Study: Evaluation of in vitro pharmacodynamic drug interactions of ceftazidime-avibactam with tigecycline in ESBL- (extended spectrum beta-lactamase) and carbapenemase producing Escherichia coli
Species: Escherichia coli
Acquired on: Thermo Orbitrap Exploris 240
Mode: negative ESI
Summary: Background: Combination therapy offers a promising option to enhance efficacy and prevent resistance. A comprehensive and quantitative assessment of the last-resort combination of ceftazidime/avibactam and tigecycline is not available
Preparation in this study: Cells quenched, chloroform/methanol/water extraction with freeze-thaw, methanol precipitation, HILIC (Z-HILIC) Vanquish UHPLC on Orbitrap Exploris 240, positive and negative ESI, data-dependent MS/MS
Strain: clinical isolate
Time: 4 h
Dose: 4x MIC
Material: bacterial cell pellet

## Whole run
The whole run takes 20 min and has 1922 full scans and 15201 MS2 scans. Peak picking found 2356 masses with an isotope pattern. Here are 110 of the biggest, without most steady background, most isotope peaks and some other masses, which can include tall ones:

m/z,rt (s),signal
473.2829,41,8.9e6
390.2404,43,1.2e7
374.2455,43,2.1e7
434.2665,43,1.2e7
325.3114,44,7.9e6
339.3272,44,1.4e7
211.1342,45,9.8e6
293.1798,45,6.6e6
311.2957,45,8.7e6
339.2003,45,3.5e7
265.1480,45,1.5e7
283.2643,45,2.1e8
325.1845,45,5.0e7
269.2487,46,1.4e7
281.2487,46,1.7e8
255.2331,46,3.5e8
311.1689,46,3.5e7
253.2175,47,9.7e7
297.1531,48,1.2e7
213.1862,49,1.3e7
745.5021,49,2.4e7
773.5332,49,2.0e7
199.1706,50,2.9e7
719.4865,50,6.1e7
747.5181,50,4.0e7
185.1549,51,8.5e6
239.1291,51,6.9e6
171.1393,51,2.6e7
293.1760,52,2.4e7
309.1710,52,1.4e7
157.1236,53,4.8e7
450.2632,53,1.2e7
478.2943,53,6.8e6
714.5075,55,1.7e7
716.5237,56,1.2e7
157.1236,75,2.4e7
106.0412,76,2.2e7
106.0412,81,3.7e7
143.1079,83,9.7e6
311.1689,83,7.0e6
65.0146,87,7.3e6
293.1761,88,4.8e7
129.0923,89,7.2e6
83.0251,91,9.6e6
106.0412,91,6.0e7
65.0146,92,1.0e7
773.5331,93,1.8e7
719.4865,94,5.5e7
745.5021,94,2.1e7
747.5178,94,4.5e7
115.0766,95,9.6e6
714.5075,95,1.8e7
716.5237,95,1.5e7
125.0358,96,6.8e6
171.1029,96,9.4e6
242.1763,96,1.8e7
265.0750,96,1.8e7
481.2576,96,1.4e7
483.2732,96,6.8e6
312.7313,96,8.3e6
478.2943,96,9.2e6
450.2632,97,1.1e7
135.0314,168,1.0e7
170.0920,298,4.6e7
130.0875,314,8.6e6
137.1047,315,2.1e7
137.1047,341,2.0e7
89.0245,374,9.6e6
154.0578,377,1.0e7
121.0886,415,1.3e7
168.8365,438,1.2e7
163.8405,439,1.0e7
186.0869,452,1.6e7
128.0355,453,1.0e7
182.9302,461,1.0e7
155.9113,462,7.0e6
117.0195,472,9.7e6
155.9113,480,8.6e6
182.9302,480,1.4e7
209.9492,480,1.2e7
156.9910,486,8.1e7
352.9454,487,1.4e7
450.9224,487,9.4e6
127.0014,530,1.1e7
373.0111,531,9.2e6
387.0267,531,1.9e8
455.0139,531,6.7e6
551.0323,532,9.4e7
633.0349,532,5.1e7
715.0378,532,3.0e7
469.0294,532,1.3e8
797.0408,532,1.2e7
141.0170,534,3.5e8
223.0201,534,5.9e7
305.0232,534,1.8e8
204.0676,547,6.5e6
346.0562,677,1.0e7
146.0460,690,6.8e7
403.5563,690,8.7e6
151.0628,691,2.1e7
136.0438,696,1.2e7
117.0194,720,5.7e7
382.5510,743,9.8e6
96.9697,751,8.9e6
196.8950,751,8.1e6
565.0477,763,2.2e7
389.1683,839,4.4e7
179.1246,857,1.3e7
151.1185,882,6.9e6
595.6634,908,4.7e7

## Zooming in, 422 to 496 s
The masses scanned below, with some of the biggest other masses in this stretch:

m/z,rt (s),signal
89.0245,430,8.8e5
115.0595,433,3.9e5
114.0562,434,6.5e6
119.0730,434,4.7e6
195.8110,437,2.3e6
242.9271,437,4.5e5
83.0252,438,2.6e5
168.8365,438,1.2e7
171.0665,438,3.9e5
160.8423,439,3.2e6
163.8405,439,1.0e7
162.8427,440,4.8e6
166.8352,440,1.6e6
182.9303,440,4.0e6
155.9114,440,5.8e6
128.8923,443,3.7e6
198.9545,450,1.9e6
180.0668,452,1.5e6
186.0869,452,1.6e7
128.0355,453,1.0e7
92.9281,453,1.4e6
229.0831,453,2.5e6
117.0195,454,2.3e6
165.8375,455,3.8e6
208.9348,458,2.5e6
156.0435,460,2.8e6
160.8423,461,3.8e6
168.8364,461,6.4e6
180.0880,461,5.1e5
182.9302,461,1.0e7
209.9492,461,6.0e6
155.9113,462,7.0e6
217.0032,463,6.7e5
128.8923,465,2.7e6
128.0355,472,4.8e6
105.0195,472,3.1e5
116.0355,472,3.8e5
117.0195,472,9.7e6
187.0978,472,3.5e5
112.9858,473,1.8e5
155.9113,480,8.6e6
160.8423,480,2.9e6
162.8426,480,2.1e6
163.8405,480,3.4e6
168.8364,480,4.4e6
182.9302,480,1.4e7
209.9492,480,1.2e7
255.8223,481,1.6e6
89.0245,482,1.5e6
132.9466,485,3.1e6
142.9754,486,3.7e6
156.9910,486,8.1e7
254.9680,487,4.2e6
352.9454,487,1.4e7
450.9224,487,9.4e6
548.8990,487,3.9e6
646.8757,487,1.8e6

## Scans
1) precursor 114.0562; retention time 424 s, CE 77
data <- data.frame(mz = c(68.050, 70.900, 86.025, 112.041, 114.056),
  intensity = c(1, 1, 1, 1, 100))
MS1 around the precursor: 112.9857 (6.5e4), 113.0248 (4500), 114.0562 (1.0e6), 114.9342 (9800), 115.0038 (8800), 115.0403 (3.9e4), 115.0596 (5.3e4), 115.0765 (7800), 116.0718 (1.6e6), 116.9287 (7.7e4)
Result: Ion formula C5H8NO2-; adduct and structure open. Estimated probability 1.00.
Peak formulas, by exact mass:
  68.050 = C4H6N- loss of CH2O2
  86.025 = C3H4NO2- loss of C2H4
  114.056 = precursor

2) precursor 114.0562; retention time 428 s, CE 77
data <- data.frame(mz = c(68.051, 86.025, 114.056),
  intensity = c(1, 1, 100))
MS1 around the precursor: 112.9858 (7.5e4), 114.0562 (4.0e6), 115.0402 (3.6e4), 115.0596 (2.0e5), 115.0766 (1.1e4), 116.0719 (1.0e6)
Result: Ion formula C5H8NO2-; adduct and structure open. Estimated probability 1.00. Class: Carboxylic acids and derivatives.
Peak formulas, by exact mass:
  68.051 = C4H6N- loss of CH2O2
  86.025 = C3H4NO2- loss of C2H4
  114.056 = precursor

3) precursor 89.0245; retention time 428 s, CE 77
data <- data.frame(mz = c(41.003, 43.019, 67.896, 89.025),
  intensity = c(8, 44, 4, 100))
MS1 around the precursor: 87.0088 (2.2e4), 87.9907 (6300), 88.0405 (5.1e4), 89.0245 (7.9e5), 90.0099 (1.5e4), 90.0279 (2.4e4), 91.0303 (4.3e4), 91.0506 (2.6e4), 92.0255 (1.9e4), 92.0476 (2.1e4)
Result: Ion formula C3H5O3-; adduct and structure open. Estimated probability 1.00.
Peak formulas, by exact mass:
  41.003 = C2HO- loss of CH4O2
  43.019 = C2H3O- loss of CH2O2
  89.025 = precursor

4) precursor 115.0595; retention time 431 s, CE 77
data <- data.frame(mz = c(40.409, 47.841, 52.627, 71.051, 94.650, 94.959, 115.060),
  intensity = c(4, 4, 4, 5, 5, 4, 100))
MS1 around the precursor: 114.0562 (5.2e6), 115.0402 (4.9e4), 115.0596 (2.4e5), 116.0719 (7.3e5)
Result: Ion formula C5H8NO2-; adduct and structure open. What was isolated is the M+1 isotope of that ion.

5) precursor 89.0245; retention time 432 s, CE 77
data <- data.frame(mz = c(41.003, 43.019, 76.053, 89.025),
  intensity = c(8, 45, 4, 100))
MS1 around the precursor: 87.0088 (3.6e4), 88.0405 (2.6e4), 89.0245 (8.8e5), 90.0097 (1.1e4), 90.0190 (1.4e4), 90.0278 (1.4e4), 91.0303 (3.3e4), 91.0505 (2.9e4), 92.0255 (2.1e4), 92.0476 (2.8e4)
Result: Ion formula C3H5O3-; adduct and structure open. Estimated probability 1.00.
Peak formulas, by exact mass:
  41.003 = C2HO- loss of CH4O2
  43.019 = C2H3O- loss of CH2O2
  89.025 = precursor

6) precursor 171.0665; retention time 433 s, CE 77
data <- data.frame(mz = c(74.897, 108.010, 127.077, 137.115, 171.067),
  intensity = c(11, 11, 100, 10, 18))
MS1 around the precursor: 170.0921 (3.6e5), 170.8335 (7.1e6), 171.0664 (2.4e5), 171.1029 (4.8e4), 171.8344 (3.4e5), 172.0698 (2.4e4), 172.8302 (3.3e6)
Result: Likely formula C8H12O4 ([M-H]-, ion C8H11O4-). Estimated probability 0.93.
Chance of each structure for C8H12O4 [M-H]-:
  1,4-Cyclohexanedicarboxylic acid, O=C(O)C1CCC(C(=O)O)CC1: 22%
  something else: 78%
Peak formulas, by exact mass:
  127.077 = C7H11O2- loss of CO2
  171.067 = precursor

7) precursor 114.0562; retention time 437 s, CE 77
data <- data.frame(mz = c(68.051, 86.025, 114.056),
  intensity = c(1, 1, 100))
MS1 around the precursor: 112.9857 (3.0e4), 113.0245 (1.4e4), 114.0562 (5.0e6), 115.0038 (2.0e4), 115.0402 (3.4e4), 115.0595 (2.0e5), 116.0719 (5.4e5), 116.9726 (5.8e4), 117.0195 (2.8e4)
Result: Ion formula C5H8NO2-; adduct and structure open. Estimated probability 1.00. Class: Carboxylic acids and derivatives.
Peak formulas, by exact mass:
  68.051 = C4H6N- loss of CH2O2
  86.025 = C3H4NO2- loss of C2H4
  114.056 = precursor

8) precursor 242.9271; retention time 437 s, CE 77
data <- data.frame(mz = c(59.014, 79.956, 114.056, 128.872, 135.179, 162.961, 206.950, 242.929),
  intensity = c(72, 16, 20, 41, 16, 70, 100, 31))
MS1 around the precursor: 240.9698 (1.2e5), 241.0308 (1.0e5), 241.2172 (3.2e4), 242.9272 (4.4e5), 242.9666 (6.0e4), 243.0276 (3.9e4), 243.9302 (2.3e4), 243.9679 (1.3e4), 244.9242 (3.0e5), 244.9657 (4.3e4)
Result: Likely inorganic or metal-containing ion. Estimated probability 0.80.

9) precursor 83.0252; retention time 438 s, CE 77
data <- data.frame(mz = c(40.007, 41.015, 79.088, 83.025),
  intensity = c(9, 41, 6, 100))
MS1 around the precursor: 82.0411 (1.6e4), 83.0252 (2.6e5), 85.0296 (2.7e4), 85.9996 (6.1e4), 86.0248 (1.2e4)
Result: Ion formula C3H3N2O-; adduct and structure open. Estimated probability 1.00.

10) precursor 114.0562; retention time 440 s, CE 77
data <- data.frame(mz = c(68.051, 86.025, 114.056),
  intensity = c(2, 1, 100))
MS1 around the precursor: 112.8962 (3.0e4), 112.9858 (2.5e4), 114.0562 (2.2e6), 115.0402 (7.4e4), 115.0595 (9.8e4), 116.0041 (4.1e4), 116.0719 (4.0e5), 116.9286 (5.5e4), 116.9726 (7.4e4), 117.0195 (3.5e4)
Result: Ion formula C5H8NO2-; adduct and structure open. Estimated probability 1.00. Class: Carboxylic acids and derivatives.
Peak formulas, by exact mass:
  68.051 = C4H6N- loss of CH2O2
  86.025 = C3H4NO2- loss of C2H4
  114.056 = precursor

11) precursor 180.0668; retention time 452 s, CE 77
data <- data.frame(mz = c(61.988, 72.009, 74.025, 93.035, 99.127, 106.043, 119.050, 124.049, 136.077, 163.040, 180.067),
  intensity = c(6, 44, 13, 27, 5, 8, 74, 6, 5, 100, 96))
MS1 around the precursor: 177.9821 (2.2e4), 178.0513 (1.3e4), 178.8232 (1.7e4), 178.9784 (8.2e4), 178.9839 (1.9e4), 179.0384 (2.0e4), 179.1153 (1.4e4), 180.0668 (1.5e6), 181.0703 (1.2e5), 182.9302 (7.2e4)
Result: [M-H]-, C9H11NO3, OC(=O)C(N)Cc1ccc(O)cc1, Tyrosine [level 2]. Compound class: Organic acids and derivatives > Carboxylic acids and derivatives.
Peak formulas, by exact mass:
  72.009 = C2H2NO2- loss of C7H8O
  74.025 = C2H4NO2- glycinate
  93.035 = C6H5O- loss of C3H5NO2
  119.050 = C8H7O- loss of CH3NO2
  136.077 = C8H10NO- loss of CO2
  163.040 = C9H7O3- loss of NH3
  180.067 = precursor

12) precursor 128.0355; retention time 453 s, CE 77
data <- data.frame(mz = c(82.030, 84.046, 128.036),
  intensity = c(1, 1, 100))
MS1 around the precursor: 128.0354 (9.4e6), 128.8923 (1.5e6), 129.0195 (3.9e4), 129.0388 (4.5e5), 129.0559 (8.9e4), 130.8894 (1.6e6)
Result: Ion formula C5H6NO3-; adduct and structure open. Estimated probability 1.00.
Peak formulas, by exact mass:
  82.030 = C4H4NO- loss of CH2O2
  84.046 = C4H6NO- loss of CO2
  128.036 = precursor

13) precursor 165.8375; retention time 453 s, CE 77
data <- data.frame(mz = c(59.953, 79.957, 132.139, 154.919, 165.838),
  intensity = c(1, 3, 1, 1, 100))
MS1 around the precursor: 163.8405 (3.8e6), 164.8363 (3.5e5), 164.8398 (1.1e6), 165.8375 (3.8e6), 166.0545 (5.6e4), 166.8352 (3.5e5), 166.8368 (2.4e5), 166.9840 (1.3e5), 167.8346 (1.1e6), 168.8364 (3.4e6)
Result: Likely inorganic or metal-containing ion. Estimated probability 0.65.

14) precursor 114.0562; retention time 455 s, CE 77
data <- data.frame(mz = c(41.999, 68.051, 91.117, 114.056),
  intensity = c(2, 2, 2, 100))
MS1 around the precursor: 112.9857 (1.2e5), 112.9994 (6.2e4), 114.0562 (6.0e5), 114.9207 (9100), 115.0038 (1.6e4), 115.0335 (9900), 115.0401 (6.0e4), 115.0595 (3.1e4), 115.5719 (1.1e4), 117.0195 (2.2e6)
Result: Ion formula C5H8NO2-; adduct and structure open. Estimated probability 1.00.
Peak formulas, by exact mass:
  41.999 = CNO- loss of C4H8O
  68.051 = C4H6N- loss of CH2O2
  114.056 = precursor

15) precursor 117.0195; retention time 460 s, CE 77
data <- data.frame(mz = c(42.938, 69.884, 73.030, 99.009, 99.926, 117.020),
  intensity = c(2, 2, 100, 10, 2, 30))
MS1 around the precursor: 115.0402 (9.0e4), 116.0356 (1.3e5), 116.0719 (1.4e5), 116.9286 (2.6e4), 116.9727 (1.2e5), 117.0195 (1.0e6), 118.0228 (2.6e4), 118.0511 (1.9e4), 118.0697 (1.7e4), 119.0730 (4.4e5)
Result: Likely formula C4H6O4 ([M-H]-, ion C4H5O4-). Estimated probability 0.95.
Chance of each structure for C4H6O4 [M-H]-:
  Succinic acid, O=C(O)CCC(=O)O: 36%
  something else: 64%
Peak formulas, by exact mass:
  73.030 = C3H5O2- loss of CO2
  99.009 = C4H3O3- loss of H2O
  117.020 = precursor

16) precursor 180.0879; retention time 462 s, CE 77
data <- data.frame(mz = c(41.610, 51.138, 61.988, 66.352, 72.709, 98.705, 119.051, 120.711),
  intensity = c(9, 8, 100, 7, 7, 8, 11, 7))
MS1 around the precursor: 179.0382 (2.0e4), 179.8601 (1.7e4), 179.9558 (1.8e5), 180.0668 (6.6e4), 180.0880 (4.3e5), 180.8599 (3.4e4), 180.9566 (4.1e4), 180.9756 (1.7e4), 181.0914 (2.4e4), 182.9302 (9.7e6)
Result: Ion formula C6H14NO5-; adduct and structure open. A better scan would help confirm this. Estimated probability 0.98.

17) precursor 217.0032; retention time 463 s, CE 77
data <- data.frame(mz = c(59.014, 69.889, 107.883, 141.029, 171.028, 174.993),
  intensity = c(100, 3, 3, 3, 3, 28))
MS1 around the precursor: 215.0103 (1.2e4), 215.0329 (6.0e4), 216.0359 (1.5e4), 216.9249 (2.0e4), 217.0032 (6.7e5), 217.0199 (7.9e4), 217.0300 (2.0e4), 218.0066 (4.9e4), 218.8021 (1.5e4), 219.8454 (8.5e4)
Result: Neutral losses: C2H2O to 174.993. Ranked ion formulas (unconfirmed): C4H11O6P2-, score 0.18.

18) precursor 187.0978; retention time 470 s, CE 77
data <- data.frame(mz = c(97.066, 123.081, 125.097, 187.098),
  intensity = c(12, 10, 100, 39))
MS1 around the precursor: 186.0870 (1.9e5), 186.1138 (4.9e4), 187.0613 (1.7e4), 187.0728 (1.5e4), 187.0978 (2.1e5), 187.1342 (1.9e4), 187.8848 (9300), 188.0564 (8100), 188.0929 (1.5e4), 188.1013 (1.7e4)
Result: [M-H]- of C9H16O4: Azelaic acid, O=C(O)CCCCCCCC(=O)O. Estimated probability 0.91. Class: Fatty Acyls.
Chance of each structure for C9H16O4 [M-H]-:
  Azelaic acid, O=C(O)CCCCCCCC(=O)O: 91%
  something else: 9%
Peak formulas, by exact mass:
  97.066 = C6H9O- loss of C3H6O3
  123.081 = C8H11O- loss of CH2O2 + H2O
  125.097 = C8H13O- loss of CH2O3
  187.098 = precursor

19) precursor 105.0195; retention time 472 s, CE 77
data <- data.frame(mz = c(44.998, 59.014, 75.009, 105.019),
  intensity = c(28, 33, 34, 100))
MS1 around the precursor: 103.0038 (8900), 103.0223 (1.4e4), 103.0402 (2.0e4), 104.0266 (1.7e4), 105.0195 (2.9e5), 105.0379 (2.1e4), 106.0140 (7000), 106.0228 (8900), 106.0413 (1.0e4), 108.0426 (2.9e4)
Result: Ion formula C3H5O4-; adduct and structure open. Estimated probability 1.00. Class: Organooxygen compounds.
Peak formulas, by exact mass:
  44.998 = CHO2- loss of C2H4O2
  59.014 = C2H3O2- loss of CH2O2
  75.009 = C2H3O3- loss of CH2O
  105.019 = precursor

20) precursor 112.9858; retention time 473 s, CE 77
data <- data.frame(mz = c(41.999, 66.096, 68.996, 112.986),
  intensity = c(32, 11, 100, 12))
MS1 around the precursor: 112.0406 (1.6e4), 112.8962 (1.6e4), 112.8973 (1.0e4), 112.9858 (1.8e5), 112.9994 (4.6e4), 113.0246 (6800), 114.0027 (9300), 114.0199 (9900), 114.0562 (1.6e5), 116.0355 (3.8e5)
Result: Likely formula C2HF3O2 ([M-H]-, ion C2F3O2-). Estimated probability 0.96.
Chance of each structure for C2HF3O2 [M-H]-:
  Trifluoroacetic acid, O=C(O)C(F)(F)F: 49%
  2,2-difluoro-2-hydroxyacetyl fluoride, O=C(F)C(O)(F)F: 10%
  difluoromethyl carbonofluoridate, O=C(F)OC(F)F: 5%
  something else: 36%
Peak formulas, by exact mass:
  68.996 = CF3- loss of CO2
  112.986 = precursor

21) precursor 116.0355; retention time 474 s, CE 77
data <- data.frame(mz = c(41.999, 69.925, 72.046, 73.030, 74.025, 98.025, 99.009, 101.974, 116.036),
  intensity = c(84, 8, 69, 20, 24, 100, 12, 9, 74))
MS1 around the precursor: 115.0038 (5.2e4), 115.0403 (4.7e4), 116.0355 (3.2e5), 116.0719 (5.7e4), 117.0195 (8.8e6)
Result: Ion formula C4H6NO3-; adduct and structure open. Estimated probability 1.00.
Peak formulas, by exact mass:
  41.999 = CNO- loss of C3H6O2
  72.046 = C3H6NO- loss of CO2
  73.030 = C3H5O2- loss of HNCO
  74.025 = C2H4NO2- loss of C2H2O
  98.025 = C4H4NO2- loss of H2O
  99.009 = C4H3O3- loss of NH3
  116.036 = precursor

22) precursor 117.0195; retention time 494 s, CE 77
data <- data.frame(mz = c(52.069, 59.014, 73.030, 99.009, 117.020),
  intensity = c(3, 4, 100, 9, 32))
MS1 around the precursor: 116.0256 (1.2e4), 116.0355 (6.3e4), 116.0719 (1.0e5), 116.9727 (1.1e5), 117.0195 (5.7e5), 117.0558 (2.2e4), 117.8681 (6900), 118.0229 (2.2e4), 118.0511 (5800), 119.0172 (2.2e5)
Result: [M-H]- of C4H6O4, probably Succinic acid, O=C(O)CCC(=O)O. Estimated probability 0.78.
Chance of each structure for C4H6O4 [M-H]-:
  Succinic acid, O=C(O)CCC(=O)O: 78%
  something else: 22%
Peak formulas, by exact mass:
  59.014 = C2H3O2- acetate or sugar cross-ring ion
  73.030 = C3H5O2- loss of CO2
  99.009 = C4H3O3- loss of H2O
  117.020 = precursor

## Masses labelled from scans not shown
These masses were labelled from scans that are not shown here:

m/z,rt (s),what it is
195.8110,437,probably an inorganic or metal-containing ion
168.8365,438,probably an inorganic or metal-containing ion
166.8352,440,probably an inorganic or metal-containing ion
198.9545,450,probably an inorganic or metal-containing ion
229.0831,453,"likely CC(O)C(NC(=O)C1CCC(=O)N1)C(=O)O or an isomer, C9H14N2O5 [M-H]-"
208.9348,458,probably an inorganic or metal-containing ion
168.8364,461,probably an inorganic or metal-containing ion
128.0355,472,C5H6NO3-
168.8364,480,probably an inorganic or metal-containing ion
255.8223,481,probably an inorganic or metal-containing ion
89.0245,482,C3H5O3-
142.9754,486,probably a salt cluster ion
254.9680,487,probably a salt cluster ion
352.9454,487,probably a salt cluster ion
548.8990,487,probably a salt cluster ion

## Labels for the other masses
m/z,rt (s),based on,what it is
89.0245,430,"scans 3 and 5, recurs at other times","C3H5O3- (perhaps background, or a peak's tail)"
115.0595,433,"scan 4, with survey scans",probably an isotope peak of 114.0562
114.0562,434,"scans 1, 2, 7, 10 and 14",C5H8NO2-
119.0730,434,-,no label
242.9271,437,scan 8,probably an inorganic or metal-containing ion
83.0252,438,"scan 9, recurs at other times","C3H3N2O- (perhaps background, or a peak's tail)"
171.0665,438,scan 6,probably C8H12O4 [M-H]-
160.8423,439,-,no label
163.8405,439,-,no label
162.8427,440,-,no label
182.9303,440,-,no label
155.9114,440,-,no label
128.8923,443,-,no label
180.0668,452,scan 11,"putatively Tyrosine, C9H11NO3 [M-H]-"
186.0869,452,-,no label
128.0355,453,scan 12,C5H6NO3-
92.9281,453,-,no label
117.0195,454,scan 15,probably C4H6O4 [M-H]-
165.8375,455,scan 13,probably an inorganic or metal-containing ion
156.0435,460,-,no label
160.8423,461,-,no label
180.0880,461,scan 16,probably C6H14NO5-
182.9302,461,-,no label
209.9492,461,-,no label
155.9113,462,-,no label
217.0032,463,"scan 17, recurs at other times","no label (perhaps background, or a peak's tail)"
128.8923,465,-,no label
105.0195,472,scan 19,C3H5O4-
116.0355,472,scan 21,C4H6NO3-
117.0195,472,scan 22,"likely Succinic acid, C4H6O4 [M-H]-"
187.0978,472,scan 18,"Azelaic acid, C9H16O4 [M-H]-"
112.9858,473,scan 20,probably C2HF3O2 [M-H]-
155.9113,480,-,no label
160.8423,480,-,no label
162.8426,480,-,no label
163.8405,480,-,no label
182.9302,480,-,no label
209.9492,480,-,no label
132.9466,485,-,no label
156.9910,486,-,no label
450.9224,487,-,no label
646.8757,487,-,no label